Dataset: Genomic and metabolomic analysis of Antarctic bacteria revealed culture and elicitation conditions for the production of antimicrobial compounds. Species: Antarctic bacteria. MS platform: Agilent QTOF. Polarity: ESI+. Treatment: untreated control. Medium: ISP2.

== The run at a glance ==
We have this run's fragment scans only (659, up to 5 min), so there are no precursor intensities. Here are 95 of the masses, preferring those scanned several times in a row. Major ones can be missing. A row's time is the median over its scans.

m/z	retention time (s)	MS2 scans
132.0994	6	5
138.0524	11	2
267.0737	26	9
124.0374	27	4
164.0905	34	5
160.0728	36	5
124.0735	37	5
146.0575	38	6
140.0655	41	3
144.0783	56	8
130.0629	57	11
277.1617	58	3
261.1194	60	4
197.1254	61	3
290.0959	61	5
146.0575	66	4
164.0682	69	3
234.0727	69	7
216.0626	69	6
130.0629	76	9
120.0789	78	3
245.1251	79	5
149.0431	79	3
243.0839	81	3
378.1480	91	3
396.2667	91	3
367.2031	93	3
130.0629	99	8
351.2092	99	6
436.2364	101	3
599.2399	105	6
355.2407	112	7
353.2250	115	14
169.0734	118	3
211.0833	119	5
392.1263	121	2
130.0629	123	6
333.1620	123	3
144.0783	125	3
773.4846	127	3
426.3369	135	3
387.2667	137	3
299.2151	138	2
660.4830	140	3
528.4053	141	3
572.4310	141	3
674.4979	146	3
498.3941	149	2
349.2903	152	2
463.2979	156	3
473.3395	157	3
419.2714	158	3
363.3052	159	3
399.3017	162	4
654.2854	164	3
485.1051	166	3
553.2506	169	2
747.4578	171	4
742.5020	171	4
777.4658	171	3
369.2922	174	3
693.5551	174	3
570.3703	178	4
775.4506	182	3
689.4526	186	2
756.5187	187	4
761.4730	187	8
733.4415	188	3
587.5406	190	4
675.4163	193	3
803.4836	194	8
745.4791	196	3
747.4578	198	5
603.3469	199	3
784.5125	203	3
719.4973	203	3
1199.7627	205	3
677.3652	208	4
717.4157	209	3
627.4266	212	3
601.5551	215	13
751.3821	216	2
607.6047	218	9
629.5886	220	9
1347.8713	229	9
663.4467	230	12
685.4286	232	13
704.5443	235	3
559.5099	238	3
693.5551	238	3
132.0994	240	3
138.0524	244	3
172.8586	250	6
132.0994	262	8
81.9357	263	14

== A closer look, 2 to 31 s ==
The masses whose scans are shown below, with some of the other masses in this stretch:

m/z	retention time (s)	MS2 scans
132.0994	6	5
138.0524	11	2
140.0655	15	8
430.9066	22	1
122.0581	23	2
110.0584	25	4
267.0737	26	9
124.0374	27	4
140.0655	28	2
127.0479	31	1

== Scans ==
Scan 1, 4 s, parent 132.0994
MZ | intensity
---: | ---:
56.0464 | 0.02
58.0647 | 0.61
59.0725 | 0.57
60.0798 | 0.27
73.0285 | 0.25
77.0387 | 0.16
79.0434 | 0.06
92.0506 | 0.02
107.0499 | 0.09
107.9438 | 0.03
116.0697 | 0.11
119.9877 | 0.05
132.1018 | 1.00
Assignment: Fragments with one fitting formula: 116.0697 C5H10NO2+, 60.0798 C3H10N+, 58.0647 C3H8N+. No confident formula. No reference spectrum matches.

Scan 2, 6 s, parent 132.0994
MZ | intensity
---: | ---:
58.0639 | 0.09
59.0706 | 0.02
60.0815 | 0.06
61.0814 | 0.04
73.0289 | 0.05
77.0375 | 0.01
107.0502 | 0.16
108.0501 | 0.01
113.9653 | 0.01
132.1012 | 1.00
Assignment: Likely formula C6H13NO2 ([M+H]+, ion C6H14NO2+).

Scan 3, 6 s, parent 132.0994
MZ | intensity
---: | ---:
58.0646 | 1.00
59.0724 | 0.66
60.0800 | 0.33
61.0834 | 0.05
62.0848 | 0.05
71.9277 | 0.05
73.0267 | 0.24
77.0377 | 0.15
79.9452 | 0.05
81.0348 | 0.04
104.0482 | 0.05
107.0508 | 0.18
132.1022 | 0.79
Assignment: Precursor loses C3H9N to 73.0267. Fragments with one fitting formula: 73.0267 C3H5O2+, 60.0800 C3H10N+, 58.0646 C3H8N+. No confident formula. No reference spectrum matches.

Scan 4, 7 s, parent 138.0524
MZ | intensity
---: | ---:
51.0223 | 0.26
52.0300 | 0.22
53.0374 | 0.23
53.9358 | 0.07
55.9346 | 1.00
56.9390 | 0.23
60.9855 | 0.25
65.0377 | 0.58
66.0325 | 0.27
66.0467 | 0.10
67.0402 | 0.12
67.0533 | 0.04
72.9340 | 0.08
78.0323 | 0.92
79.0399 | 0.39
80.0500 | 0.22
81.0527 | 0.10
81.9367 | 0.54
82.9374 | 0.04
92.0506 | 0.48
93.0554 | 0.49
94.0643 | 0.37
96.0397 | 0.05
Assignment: Precursor loses C2H4O2 to 78.0323. No confident formula. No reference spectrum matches.

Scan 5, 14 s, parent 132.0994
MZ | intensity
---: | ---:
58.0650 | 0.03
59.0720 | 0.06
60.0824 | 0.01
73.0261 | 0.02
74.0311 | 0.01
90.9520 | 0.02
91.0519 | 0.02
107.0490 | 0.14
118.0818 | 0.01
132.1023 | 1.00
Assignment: Precursor loses C3H9N to 73.0261. Fragments with one fitting formula: 58.0650 C3H8N+. No confident formula. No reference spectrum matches.

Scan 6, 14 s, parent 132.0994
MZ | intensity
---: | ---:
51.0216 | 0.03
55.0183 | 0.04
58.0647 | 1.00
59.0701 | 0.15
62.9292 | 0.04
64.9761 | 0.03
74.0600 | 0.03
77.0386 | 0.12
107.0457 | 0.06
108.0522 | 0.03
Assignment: Fragments with one fitting formula: 58.0647 C3H8N+. No confident formula. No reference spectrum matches.

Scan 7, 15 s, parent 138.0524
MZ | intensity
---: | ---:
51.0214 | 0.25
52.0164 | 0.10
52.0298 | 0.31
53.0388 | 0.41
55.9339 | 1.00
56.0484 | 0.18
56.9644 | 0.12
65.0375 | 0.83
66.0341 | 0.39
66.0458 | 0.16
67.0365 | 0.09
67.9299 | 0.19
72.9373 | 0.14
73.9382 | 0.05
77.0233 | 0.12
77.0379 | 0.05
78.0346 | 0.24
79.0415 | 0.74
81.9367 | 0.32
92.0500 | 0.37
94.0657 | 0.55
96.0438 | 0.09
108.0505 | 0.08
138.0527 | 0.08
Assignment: Best ion formula, uncertain: C5H9NNaO2+. This scan alone may not settle the call.
Peaks: 138.0527 = precursor | 96.0438 = C5H6NO+ | 78.0346 = C5H4N+ | 66.0341 = C4H4N+ | 56.0484 = C3H6N+ | 53.0388 = C4H5+

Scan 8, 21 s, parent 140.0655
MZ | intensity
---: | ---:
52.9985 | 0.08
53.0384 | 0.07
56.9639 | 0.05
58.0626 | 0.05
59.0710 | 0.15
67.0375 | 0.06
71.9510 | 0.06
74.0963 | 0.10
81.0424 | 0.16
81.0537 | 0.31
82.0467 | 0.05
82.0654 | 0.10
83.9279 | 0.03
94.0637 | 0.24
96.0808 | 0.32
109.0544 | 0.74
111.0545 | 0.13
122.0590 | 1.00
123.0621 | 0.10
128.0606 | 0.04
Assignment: No confident formula. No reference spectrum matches.

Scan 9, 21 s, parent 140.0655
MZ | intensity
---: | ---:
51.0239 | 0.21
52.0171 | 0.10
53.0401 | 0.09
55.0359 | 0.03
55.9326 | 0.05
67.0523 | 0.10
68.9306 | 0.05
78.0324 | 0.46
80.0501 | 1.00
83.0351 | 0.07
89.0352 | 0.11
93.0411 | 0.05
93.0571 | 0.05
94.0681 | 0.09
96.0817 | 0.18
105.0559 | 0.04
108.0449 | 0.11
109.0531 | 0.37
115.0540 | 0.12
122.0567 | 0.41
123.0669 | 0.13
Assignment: No confident formula. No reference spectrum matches.

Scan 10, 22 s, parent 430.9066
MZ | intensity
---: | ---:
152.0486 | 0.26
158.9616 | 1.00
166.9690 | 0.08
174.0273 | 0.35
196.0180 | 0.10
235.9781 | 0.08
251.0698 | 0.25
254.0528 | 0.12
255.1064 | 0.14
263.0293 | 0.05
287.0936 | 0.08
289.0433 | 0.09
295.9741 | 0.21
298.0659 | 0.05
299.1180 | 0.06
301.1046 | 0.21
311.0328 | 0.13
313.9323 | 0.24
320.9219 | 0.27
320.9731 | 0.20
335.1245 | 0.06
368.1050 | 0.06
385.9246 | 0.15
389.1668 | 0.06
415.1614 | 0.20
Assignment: Likely inorganic or metal-containing ion. This scan alone may not settle the call.

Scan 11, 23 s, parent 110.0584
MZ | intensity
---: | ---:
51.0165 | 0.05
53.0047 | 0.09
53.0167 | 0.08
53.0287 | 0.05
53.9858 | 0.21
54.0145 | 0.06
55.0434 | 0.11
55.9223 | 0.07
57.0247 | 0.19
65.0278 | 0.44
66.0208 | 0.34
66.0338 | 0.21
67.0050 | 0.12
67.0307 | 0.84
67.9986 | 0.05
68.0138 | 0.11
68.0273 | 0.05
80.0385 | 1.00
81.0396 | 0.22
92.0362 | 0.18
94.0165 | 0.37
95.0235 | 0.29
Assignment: Ion formula C6H8NO+; adduct and structure open. This scan alone may not settle the call. Much of the strong signal is not assigned to this ion.

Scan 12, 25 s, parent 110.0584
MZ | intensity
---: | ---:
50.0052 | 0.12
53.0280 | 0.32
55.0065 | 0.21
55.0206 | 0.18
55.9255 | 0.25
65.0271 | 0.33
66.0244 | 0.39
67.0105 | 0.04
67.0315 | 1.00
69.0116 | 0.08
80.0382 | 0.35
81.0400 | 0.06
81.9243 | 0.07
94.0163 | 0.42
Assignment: Ion formula C6H8NO+; adduct and structure open. This scan alone may not settle the call. Much of the strong signal is not assigned to this ion.

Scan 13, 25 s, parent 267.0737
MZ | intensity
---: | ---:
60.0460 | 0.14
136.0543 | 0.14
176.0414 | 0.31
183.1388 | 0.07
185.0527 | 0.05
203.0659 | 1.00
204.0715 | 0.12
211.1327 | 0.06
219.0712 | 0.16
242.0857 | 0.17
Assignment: Best ion formula, uncertain: C10H16N2NaO3S+. This scan alone may not settle the call.
Ranked candidates for C10H16N2O3S [M+Na]+: Cyclo(L-Pro-OMet), C[S+]([O-])CCC1NC(=O)C2CCCN2C1=O, p=22% | none of these, p=78%
Peaks: 219.0712 = C9H12N2NaO3+ | 203.0659 = C10H12NaO3+

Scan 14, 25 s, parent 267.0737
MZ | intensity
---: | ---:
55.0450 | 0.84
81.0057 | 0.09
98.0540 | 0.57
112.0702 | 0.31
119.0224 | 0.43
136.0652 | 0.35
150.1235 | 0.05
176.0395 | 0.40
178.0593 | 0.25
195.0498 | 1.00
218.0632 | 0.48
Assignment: Best ion formula, uncertain: C10H16N2NaO3S+. This scan alone may not settle the call. Much of the strong signal is not assigned to this ion.

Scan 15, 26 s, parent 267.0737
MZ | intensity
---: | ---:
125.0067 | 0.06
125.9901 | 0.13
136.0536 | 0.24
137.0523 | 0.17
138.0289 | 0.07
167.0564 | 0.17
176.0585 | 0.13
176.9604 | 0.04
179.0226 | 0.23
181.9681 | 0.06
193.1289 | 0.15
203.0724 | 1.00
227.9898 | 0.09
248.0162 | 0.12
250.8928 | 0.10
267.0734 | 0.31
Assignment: Best ion formula, uncertain: C10H16N2NaO3S+. This scan alone may not settle the call.
Ranked candidates for C10H16N2O3S [M+Na]+: Cyclo(L-Pro-OMet), C[S+]([O-])CCC1NC(=O)C2CCCN2C1=O, p=22% | none of these, p=78%
Peaks: 267.0734 = precursor | 179.0226 = C6H8N2NaOS+ | 125.0067 = C6H5OS+

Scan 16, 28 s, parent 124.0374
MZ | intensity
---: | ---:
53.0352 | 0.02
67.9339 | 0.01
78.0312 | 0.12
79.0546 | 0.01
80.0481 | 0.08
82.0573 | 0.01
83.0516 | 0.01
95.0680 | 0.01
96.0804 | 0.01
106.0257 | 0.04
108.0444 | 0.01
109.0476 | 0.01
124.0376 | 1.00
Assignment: Precursor loses CO2 to 80.0481, CH2O2 to 78.0312. No confident formula. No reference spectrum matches.

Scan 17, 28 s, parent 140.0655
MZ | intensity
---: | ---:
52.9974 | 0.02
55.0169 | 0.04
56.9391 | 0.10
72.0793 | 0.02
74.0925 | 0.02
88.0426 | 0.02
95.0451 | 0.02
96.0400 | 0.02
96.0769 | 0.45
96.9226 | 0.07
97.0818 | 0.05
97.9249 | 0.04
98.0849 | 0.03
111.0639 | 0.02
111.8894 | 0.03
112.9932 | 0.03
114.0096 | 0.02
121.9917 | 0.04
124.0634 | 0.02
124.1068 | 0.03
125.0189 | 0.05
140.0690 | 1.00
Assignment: Precursor loses CO2 to 96.0769. No confident formula. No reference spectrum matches.

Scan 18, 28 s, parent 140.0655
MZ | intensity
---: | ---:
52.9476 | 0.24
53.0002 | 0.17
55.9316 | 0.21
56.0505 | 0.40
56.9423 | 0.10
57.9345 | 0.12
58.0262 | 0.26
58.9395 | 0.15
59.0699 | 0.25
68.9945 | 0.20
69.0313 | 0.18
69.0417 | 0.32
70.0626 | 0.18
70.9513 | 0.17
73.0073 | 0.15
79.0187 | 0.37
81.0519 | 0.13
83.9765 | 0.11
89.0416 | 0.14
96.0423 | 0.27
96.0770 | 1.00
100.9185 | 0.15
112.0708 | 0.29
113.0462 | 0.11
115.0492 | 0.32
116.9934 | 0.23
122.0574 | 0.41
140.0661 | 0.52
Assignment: Precursor loses CO to 112.0708, CO2 to 96.0770. No confident formula. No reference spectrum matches.

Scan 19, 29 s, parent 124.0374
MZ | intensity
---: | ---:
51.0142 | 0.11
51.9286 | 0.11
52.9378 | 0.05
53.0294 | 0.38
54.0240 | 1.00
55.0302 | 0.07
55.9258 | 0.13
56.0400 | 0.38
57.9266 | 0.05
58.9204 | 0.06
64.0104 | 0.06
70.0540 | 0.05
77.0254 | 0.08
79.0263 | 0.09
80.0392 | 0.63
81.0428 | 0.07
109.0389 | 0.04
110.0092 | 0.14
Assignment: Best ion formula, uncertain: C4H7NNaO2+. Possibly formed in the source. Much of the strong signal is not assigned to this ion.

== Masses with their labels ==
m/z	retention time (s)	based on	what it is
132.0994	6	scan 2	probably C6H13NO2 [M+H]+
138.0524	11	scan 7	tentatively C5H9NNaO2+
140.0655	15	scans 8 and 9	unknown
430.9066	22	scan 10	probably an inorganic or metal-containing ion
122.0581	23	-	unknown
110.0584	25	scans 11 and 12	probably C6H8NO+ (the spectrum may be mixed)
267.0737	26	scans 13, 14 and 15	tentatively C10H16N2NaO3S+
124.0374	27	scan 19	tentatively C4H7NNaO2+ (the spectrum may be mixed)
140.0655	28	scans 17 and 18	unknown
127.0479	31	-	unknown